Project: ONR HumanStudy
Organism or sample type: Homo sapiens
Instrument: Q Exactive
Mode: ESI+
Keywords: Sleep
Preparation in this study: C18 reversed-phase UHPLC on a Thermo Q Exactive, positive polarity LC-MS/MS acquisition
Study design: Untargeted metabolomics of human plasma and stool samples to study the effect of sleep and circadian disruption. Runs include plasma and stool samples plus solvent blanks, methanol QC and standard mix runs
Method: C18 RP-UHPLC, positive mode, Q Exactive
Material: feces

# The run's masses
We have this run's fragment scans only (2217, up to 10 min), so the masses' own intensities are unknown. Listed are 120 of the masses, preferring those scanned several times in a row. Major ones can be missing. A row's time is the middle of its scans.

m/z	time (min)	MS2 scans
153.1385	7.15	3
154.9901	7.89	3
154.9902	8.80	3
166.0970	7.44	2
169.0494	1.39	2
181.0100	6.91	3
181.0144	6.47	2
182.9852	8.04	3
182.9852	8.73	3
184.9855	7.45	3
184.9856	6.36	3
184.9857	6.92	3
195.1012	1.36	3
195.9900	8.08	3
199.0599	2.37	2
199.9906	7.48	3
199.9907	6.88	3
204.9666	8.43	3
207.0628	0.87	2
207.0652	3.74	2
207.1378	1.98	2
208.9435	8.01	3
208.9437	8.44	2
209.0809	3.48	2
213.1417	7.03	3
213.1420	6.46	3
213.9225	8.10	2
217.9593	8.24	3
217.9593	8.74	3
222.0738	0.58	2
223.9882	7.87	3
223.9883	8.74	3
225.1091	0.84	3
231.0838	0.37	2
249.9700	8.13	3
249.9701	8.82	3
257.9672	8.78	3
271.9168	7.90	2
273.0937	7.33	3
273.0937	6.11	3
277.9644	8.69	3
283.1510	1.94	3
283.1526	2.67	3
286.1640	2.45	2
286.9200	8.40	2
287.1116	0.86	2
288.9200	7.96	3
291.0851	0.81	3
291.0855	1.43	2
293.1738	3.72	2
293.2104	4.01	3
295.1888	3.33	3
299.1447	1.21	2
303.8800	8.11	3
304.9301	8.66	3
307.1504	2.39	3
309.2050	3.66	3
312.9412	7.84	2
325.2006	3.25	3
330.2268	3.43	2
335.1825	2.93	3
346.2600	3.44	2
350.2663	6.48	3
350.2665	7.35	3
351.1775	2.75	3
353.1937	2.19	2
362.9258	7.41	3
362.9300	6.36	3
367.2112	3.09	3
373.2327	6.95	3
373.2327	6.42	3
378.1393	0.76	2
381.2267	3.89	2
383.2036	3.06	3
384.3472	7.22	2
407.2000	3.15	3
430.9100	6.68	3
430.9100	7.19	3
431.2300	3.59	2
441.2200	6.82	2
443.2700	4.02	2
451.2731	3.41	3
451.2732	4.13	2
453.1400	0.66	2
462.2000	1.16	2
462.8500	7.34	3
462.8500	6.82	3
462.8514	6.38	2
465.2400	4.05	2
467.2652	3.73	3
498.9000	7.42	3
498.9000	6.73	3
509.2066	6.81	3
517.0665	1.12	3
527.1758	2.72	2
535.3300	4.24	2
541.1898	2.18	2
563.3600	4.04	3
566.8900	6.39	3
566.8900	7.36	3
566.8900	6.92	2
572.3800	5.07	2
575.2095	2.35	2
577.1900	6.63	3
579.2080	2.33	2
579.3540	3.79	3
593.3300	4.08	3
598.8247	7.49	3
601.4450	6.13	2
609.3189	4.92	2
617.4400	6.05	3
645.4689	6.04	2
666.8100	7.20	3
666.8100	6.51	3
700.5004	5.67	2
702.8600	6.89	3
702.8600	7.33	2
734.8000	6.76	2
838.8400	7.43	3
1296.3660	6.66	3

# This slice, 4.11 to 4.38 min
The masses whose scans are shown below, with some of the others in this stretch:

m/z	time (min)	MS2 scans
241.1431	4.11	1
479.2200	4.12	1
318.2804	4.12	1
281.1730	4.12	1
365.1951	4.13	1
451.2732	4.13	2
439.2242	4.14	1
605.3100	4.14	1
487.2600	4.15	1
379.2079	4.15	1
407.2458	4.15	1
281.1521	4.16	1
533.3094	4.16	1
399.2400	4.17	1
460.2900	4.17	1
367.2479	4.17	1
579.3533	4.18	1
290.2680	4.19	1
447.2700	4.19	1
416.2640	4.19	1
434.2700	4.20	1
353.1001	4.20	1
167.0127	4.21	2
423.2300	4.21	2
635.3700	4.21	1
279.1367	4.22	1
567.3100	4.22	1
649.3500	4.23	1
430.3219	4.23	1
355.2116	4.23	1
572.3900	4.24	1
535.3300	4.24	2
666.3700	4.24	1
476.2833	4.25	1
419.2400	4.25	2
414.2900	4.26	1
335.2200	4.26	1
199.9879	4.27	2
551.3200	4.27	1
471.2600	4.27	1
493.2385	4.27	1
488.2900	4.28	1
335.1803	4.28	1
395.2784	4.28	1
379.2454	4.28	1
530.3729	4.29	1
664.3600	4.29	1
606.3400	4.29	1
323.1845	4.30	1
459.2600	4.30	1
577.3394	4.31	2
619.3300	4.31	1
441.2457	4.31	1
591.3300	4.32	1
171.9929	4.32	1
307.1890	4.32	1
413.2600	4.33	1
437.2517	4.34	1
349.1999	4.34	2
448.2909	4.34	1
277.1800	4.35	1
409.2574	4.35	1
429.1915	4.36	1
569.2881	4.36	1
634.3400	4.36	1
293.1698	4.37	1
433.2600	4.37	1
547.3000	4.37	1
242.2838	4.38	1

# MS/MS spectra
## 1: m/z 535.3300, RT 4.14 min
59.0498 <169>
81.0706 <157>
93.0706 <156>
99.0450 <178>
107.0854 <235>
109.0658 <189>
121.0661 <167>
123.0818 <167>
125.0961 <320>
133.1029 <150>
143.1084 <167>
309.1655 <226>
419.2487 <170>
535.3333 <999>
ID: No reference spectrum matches. No confident formula. By mass alone: 109.0658 C7H9O+, 107.0854 C8H11+, 99.0450 C5H7O2+, 93.0706 C7H9+, 81.0706 C6H9+, 59.0498 C3H7O+.

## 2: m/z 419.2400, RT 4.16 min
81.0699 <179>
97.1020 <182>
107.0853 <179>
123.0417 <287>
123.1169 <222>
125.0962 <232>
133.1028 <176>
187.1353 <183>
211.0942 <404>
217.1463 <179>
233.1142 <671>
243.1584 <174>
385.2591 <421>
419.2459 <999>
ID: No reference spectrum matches. No confident formula. By mass alone: 123.1169 C9H15+, 107.0853 C8H11+, 97.1020 C7H13+, 81.0699 C6H9+.

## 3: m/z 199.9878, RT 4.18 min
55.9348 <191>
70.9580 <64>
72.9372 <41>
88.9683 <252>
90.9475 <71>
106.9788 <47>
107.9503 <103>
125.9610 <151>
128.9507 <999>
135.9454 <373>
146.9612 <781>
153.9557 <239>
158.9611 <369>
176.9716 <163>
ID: Reads as inorganic or metal-containing ion.

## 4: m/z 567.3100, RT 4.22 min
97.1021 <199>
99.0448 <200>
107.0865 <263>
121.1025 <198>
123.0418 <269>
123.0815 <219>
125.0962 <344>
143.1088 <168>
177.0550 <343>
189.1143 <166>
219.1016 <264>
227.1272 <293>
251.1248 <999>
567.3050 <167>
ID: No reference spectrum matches. No confident formula. By mass alone: 121.1025 C9H13+, 107.0865 C8H11+, 97.1021 C7H13+.

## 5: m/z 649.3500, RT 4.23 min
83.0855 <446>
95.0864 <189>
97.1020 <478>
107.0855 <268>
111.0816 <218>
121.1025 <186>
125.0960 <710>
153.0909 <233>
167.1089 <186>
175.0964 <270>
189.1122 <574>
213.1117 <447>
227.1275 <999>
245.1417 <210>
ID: Tentative composition C33H54NaO11+. Another ion of the same compound would help confirm this.
Peak assignments: 83.0855 = C6H11+; 95.0864 = C7H11+; 97.1020 = C7H13+; 107.0855 = C8H11+; 111.0816 = C7H11O+; 121.1025 = C9H13+; 153.0909 = C9H13O2+; 175.0964 = C8H15O4+; 189.1122 = C9H17O4+; 213.1117 = C11H17O4+; 227.1275 = C12H19O4+

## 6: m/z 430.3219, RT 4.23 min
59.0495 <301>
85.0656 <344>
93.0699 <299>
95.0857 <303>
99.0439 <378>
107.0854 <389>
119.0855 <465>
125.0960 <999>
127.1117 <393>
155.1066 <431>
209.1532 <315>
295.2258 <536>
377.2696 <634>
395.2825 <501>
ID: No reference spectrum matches. No confident formula. By mass alone: 119.0855 C9H11+, 107.0854 C8H11+, 95.0857 C7H11+, 93.0699 C7H9+, 59.0495 C3H7O+.

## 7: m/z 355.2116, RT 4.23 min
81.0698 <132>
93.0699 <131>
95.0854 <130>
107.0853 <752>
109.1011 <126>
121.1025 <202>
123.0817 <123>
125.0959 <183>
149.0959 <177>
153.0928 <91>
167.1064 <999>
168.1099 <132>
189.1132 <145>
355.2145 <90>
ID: Ion C19H31O6+, likely [M+H]+ of C19H30O6; structure open.
Peak assignments: 81.0698 = C6H9+; 93.0699 = C7H9+; 95.0854 = C7H11+; 107.0853 = C8H11+; 109.1011 = C8H13+; 121.1025 = C9H13+; 149.0959 = C10H13O+; 167.1064 = C10H15O2+; 189.1132 = C9H17O4+; 355.2145 = C19H31O6+ precursor

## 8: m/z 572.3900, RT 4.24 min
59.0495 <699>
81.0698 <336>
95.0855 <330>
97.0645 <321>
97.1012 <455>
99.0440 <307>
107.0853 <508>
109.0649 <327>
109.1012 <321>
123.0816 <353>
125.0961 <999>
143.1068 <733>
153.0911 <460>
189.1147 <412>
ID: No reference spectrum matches. Formula candidates: C29H54N3O8+ 0.20. By mass alone: 109.1012 C8H13+, 107.0853 C8H11+, 97.1012 C7H13+, 95.0855 C7H11+, 81.0698 C6H9+, 59.0495 C3H7O+.

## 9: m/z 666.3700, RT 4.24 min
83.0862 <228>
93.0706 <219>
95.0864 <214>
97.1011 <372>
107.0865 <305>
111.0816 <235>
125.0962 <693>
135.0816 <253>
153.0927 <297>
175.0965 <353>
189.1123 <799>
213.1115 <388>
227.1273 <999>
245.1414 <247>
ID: Tentative composition C31H56NO14+.
Peak assignments: 83.0862 = C6H11+; 93.0706 = C7H9+; 95.0864 = C7H11+; 97.1011 = C7H13+; 107.0865 = C8H11+; 111.0816 = C7H11O+; 175.0965 = C8H15O4+; 189.1123 = C9H17O4+; 213.1115 = C11H17O4+; 227.1273 = C12H19O4+

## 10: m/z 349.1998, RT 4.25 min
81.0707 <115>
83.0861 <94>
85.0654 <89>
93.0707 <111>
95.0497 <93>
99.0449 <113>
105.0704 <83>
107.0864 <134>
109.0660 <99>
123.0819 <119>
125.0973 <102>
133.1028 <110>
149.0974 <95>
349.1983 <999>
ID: Tentative composition C20H29O5+. This scan alone may not settle the call.
Peak assignments: 81.0707 = C6H9+; 83.0861 = C6H11+; 85.0654 = C5H9O+; 93.0707 = C7H9+; 95.0497 = C6H7O+; 99.0449 = C5H7O2+; 105.0704 = C8H9+; 107.0864 = C8H11+; 109.0660 = C7H9O+; 149.0974 = C10H13O+; 349.1983 = C20H29O5+ precursor

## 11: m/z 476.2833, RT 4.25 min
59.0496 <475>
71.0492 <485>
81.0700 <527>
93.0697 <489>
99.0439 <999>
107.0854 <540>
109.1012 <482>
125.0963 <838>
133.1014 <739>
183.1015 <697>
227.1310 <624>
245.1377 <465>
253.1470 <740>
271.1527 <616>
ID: Tentative composition C23H42NO9+.
Peak assignments: 59.0496 = C3H7O+; 71.0492 = C4H7O+; 81.0700 = C6H9+; 93.0697 = C7H9+; 99.0439 = C5H7O2+; 107.0854 = C8H11+; 109.1012 = C8H13+; 133.1014 = C10H13+; 183.1015 = C10H15O3+; 245.1377 = C12H21O5+; 271.1527 = C14H23O5+

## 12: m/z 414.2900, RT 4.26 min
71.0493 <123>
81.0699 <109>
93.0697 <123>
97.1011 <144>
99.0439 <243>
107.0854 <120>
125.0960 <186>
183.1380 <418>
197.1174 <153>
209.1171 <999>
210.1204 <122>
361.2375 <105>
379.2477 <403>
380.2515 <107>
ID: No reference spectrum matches. No confident formula. By mass alone: 107.0854 C8H11+, 97.1011 C7H13+, 93.0697 C7H9+, 81.0699 C6H9+.

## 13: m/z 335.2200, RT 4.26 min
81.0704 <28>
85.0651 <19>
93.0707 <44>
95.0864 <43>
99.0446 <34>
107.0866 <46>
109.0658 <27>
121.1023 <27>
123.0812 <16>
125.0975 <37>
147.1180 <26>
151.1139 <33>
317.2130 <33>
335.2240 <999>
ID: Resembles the [M+H-H2O]+ spectrum of FA 18:3;O2 (m/z 293.2111); the precursor differs by +C2H2O. (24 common, 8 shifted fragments) That gives C20H31O4+. The scaffold is a hypothesis.
Peak assignments: 81.0704 = C6H9+; 85.0651 = C5H9O+; 93.0707 = C7H9+; 95.0864 = C7H11+; 99.0446 = C5H7O2+; 107.0866 = C8H11+; 109.0658 = C7H9O+; 121.1023 = C9H13+; 147.1180 = C11H15+; 317.2130 = C20H29O3+ (loss of H2O); 335.2240 = C20H31O4+ precursor

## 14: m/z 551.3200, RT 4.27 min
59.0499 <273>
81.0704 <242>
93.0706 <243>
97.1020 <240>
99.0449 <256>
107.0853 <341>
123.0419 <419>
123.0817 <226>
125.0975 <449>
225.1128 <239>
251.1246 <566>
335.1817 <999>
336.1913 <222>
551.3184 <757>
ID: Tentative composition C30H47O9+. Another ion of the same compound would help confirm this.
Peak assignments: 59.0499 = C3H7O+; 81.0704 = C6H9+; 93.0706 = C7H9+; 97.1020 = C7H13+; 99.0449 = C5H7O2+; 107.0853 = C8H11+; 225.1128 = C12H17O4+; 551.3184 = C30H47O9+ precursor

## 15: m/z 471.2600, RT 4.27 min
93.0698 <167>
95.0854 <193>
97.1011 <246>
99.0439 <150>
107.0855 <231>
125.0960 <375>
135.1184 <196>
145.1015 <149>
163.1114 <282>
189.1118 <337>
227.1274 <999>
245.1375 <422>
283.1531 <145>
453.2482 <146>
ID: Ion C24H39O9+, likely [M+H]+ of C24H38O9; structure open.
Peak assignments: 93.0698 = C7H9+; 95.0854 = C7H11+; 97.1011 = C7H13+; 99.0439 = C5H7O2+; 107.0855 = C8H11+; 145.1015 = C11H13+; 163.1114 = C11H15O+; 189.1118 = C9H17O4+; 227.1274 = C12H19O4+; 245.1375 = C12H21O5+; 283.1531 = C15H23O5+; 453.2482 = C24H37O8+ (loss of H2O)

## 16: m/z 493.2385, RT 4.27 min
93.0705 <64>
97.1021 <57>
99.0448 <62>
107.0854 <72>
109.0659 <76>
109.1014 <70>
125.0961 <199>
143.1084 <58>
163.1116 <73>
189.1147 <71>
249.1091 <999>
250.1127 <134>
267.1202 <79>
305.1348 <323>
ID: Appears at about the same time as scan 15, and the two masses fit one molecule, C24H38O9, as [M+H]+ there and [M+Na]+ here. So this ion is probably C24H38NaO9+.
Peak assignments: 93.0705 = C7H9+; 97.1021 = C7H13+; 99.0448 = C5H7O2+; 107.0854 = C8H11+; 109.0659 = C7H9O+; 109.1014 = C8H13+; 163.1116 = C11H15O+; 249.1091 = C12H18NaO4+; 305.1348 = C15H22NaO5+

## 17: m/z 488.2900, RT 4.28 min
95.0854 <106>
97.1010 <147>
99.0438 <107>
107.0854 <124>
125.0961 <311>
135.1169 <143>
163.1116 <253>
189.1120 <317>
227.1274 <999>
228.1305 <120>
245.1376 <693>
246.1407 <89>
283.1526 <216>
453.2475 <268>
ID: Elutes with scan 15, and together they fit one molecule, C24H38O9, as [M+H]+ there and [M+NH4]+ here. Going by this scan only: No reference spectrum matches. No confident formula. By mass alone: 135.1169 C10H15+, 107.0854 C8H11+, 97.1010 C7H13+, 95.0854 C7H11+.

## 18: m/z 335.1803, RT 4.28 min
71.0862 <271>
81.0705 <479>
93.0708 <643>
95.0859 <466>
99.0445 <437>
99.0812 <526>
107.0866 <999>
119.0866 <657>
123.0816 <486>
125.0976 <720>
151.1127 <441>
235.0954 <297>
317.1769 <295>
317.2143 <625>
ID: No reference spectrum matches. No confident formula. By mass alone: 151.1127 C10H15O+, 107.0866 C8H11+, 95.0859 C7H11+, 93.0708 C7H9+, 81.0705 C6H9+, 71.0862 C5H11+.

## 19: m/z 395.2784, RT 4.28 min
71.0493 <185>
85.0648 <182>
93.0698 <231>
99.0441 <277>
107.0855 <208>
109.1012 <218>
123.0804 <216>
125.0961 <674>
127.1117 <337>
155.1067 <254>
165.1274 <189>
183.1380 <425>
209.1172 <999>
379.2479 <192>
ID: Ion C23H39O5+, likely [M+H]+ of C23H38O5; structure open. This scan alone may not settle the call.
Peak assignments: 71.0493 = C4H7O+; 85.0648 = C5H9O+; 93.0698 = C7H9+; 99.0441 = C5H7O2+; 107.0855 = C8H11+; 109.1012 = C8H13+; 127.1117 = C8H15O+; 155.1067 = C9H15O2+; 165.1274 = C11H17O+; 183.1380 = C11H19O2+; 209.1172 = C12H17O3+; 379.2479 = C22H35O5+ (loss of CH4)

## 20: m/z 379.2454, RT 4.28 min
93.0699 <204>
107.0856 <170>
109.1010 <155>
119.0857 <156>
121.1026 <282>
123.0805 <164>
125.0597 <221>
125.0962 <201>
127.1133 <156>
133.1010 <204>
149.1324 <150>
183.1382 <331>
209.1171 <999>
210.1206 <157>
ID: The ion is C22H35O5+.
Peak assignments: 93.0699 = C7H9+; 107.0856 = C8H11+; 109.1010 = C8H13+; 119.0857 = C9H11+; 125.0597 = C7H9O2+; 133.1010 = C10H13+; 149.1324 = C11H17+; 183.1382 = C11H19O2+; 209.1171 = C12H17O3+

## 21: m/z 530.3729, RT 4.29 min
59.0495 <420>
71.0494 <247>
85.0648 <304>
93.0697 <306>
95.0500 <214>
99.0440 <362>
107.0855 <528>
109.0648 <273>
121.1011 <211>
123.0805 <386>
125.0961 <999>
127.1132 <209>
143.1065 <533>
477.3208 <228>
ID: Tentative composition C28H52NO8+. This scan alone may not settle the call.
Peak assignments: 59.0495 = C3H7O+; 71.0494 = C4H7O+; 85.0648 = C5H9O+; 93.0697 = C7H9+; 95.0500 = C6H7O+; 99.0440 = C5H7O2+; 107.0855 = C8H11+; 109.0648 = C7H9O+; 121.1011 = C9H13+; 143.1065 = C8H15O2+; 477.3208 = C28H45O6+ (loss of 2 H2O + NH3)

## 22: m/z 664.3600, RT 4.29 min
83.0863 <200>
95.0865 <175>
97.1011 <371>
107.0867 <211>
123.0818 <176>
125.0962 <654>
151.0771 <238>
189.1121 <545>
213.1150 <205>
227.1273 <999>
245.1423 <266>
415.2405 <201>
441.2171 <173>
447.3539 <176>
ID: Tentative composition C31H54NO14+.
Peak assignments: 83.0863 = C6H11+; 95.0865 = C7H11+; 97.1011 = C7H13+; 107.0867 = C8H11+; 189.1121 = C9H17O4+; 227.1273 = C12H19O4+

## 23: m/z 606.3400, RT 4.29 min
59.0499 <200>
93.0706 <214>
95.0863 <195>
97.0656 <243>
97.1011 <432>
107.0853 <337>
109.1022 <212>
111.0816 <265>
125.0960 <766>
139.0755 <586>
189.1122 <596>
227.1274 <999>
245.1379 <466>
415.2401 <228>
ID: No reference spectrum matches. Formula candidates: C29H53NO10P+ 0.21. By mass alone: 111.0816 C7H11O+, 109.1022 C8H13+, 107.0853 C8H11+, 97.1011 C7H13+, 95.0863 C7H11+, 93.0706 C7H9+, 59.0499 C3H7O+.

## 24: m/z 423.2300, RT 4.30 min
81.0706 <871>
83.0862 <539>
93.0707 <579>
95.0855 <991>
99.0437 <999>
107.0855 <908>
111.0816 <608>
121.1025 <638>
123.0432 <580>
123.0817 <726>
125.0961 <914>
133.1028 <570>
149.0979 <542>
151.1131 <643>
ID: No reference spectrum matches. No confident formula. By mass alone: 151.1131 C10H15O+, 121.1025 C9H13+, 111.0816 C7H11O+, 107.0855 C8H11+, 95.0855 C7H11+, 93.0707 C7H9+, 83.0862 C6H11+, 81.0706 C6H9+.

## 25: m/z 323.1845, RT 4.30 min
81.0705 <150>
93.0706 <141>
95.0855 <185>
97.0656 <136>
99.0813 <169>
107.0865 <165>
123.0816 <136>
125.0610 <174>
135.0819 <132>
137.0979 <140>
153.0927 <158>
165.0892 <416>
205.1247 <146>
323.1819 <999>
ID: Tentative composition C18H27O5+. This spectrum alone may not be enough to confirm it.
Peak assignments: 81.0705 = C6H9+; 93.0706 = C7H9+; 95.0855 = C7H11+; 97.0656 = C6H9O+; 99.0813 = C6H11O+; 107.0865 = C8H11+; 125.0610 = C7H9O2+; 323.1819 = C18H27O5+ precursor

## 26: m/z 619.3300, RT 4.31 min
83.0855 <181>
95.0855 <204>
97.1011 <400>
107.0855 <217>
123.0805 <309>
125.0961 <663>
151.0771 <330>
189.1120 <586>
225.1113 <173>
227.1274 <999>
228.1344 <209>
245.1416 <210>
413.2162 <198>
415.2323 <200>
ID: Tentative composition C30H51O13+.
Peak assignments: 83.0855 = C6H11+; 95.0855 = C7H11+; 97.1011 = C7H13+; 107.0855 = C8H11+; 189.1120 = C9H17O4+; 225.1113 = C12H17O4+; 227.1274 = C12H19O4+; 413.2162 = C21H33O8+; 415.2323 = C21H35O8+

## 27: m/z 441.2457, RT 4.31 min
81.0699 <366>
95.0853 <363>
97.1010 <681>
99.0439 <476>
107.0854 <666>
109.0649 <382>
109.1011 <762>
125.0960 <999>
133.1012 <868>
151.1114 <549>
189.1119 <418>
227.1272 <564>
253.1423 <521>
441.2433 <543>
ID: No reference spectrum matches. Formula candidates: C23H37O8+ 0.39. By mass alone: 133.1012 C10H13+, 109.1011 C8H13+, 107.0854 C8H11+, 97.1010 C7H13+, 95.0853 C7H11+, 81.0699 C6H9+.

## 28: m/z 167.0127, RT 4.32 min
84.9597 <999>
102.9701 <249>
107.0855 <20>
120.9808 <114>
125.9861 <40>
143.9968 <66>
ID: Reads as inorganic or metal-containing ion.

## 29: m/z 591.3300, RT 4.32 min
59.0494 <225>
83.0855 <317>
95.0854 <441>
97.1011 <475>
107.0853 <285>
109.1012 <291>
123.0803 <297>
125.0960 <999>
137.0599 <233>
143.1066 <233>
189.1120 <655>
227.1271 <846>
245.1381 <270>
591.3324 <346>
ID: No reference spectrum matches. Formula candidates: C36H47O7+ 0.23. By mass alone: 109.1012 C8H13+, 107.0853 C8H11+, 97.1011 C7H13+, 95.0854 C7H11+, 83.0855 C6H11+, 59.0494 C3H7O+.

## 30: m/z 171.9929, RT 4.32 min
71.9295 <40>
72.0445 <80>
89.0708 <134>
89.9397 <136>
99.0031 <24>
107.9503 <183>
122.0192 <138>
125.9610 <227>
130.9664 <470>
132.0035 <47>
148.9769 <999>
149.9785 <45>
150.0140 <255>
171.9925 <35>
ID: Reads as inorganic or metal-containing ion.

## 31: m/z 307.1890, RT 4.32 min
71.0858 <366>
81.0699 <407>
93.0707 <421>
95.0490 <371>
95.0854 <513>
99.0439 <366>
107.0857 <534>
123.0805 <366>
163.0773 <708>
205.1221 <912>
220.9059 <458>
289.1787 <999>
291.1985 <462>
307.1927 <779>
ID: A weak lead: FA 18:5;O2, C18H26O4, [M+H]+.
Peak assignments: 71.0858 = C5H11+; 81.0699 = C6H9+; 93.0707 = C7H9+; 95.0490 = C6H7O+; 95.0854 = C7H11+; 99.0439 = C5H7O2+; 107.0857 = C8H11+; 205.1221 = C13H17O2+; 289.1787 = C18H25O3+ (loss of H2O); 307.1927 = C18H27O4+ precursor

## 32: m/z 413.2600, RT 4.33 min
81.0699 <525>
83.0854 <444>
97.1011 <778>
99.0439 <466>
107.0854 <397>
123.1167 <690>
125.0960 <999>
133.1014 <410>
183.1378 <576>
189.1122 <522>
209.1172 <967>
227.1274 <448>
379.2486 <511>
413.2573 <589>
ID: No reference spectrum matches. No confident formula. By mass alone: 133.1014 C10H13+, 123.1167 C9H15+, 107.0854 C8H11+, 97.1011 C7H13+, 83.0854 C6H11+, 81.0699 C6H9+.

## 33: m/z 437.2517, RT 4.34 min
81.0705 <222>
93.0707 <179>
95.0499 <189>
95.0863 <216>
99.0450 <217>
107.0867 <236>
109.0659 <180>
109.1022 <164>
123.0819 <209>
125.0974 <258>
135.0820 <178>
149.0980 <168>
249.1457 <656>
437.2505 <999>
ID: Tentative composition C22H38NaO7+. Another ion of the same compound would help confirm this.
Peak assignments: 81.0705 = C6H9+; 93.0707 = C7H9+; 95.0499 = C6H7O+; 95.0863 = C7H11+; 99.0450 = C5H7O2+; 107.0867 = C8H11+; 109.0659 = C7H9O+; 109.1022 = C8H13+; 249.1457 = C13H22NaO3+; 437.2505 = C22H38NaO7+ precursor

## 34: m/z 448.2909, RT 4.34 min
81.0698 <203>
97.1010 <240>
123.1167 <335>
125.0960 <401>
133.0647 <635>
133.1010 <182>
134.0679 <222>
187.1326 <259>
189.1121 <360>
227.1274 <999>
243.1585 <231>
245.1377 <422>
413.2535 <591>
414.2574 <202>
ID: Tentative composition C22H42NO8+.
Peak assignments: 81.0698 = C6H9+; 97.1010 = C7H13+; 123.1167 = C9H15+; 133.0647 = C9H9O+; 133.1010 = C10H13+; 187.1326 = C10H19O3+; 189.1121 = C9H17O4+; 227.1274 = C12H19O4+; 243.1585 = C13H23O4+; 245.1377 = C12H21O5+; 413.2535 = C22H37O7+ (loss of H2O + NH3)

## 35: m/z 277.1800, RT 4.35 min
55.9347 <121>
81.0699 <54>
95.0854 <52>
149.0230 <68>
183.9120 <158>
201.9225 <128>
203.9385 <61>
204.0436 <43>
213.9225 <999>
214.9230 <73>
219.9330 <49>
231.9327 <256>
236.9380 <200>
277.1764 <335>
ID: The ion is C17H25O3+. This scan alone may not settle the call. Some main peaks are unassigned, so the spectrum may be mixed.

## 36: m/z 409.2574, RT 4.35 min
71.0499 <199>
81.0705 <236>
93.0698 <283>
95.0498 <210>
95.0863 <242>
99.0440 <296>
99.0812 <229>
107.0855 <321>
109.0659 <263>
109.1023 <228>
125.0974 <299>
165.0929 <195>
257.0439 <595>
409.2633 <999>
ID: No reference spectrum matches. No confident formula. By mass alone: 109.1023 C8H13+, 109.0659 C7H9O+, 107.0855 C8H11+, 95.0863 C7H11+, 93.0698 C7H9+, 81.0705 C6H9+.

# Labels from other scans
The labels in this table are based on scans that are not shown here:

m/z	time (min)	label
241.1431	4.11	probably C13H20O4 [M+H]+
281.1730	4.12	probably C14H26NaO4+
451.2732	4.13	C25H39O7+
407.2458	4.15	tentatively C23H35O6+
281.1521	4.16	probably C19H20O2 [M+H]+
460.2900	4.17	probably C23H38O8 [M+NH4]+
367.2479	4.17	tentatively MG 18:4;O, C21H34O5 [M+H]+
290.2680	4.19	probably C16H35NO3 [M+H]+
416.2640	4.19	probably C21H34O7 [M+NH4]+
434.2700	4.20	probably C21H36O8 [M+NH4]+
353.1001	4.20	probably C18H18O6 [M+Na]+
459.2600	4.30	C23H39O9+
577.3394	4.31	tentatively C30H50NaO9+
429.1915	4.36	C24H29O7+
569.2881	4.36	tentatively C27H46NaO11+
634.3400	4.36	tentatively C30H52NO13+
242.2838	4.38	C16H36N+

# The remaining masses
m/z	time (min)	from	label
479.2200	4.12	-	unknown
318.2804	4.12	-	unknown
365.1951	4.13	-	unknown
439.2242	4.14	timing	probably [M+Na]+ of the molecule that gives 434.2700 (C21H36O8)
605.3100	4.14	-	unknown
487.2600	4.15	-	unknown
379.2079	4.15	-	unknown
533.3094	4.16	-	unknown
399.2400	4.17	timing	probably [M+H]+ of the molecule that gives 416.2640 (C21H34O7)
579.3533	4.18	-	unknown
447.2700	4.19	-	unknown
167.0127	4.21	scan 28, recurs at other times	probably an inorganic or metal-containing ion (perhaps background, or a peak's tail)
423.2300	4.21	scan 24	unknown
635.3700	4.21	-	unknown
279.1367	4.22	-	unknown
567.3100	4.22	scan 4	unknown
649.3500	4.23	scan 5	tentatively C33H54NaO11+
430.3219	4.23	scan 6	unknown
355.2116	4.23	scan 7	probably C19H30O6 [M+H]+
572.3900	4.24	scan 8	unknown
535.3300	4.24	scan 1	unknown
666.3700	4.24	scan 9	tentatively C31H56NO14+
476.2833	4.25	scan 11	tentatively C23H42NO9+
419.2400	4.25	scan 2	unknown
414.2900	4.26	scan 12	unknown
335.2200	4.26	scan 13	C20H31O4+
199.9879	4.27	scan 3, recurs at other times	probably an inorganic or metal-containing ion (perhaps background, or a peak's tail)
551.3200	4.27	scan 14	tentatively C30H47O9+
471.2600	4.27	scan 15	probably C24H38O9 [M+H]+
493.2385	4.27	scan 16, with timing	probably [M+Na]+ of the molecule that gives 471.2600 (C24H38O9)
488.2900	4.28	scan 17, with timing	probably [M+NH4]+ of the molecule that gives 471.2600 (C24H38O9)
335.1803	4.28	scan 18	unknown
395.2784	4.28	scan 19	probably C23H38O5 [M+H]+
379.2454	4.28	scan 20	C22H35O5+
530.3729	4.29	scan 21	tentatively C28H52NO8+
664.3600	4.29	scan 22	tentatively C31H54NO14+
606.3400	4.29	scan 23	unknown
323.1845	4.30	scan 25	tentatively C18H27O5+
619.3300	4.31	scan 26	tentatively C30H51O13+
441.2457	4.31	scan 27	unknown
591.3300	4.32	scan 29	unknown
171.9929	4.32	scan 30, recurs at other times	probably an inorganic or metal-containing ion (perhaps background, or a peak's tail)
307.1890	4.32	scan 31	tentatively FA 18:5;O2, C18H26O4 [M+H]+
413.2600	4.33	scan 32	unknown
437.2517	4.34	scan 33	tentatively C22H38NaO7+
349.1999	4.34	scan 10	tentatively C20H29O5+
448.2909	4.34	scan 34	tentatively C22H42NO8+
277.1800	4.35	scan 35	probably C17H25O3+ (the spectrum may be mixed)
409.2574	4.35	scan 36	unknown
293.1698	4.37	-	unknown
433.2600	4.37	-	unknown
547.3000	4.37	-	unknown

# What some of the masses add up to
- At 4.19 min, 2 masses probably come from one molecule, C21H34O7: 416.2640 [M+NH4]+ and 399.2400 [M+H]+.
- At 4.20 min, 2 masses probably come from one molecule, C21H36O8: 434.2700 [M+NH4]+ and 439.2242 [M+Na]+.
- At 4.27 min, 3 masses probably come from one molecule, C24H38O9: 471.2600 [M+H]+, 493.2385 [M+Na]+ and 488.2900 [M+NH4]+.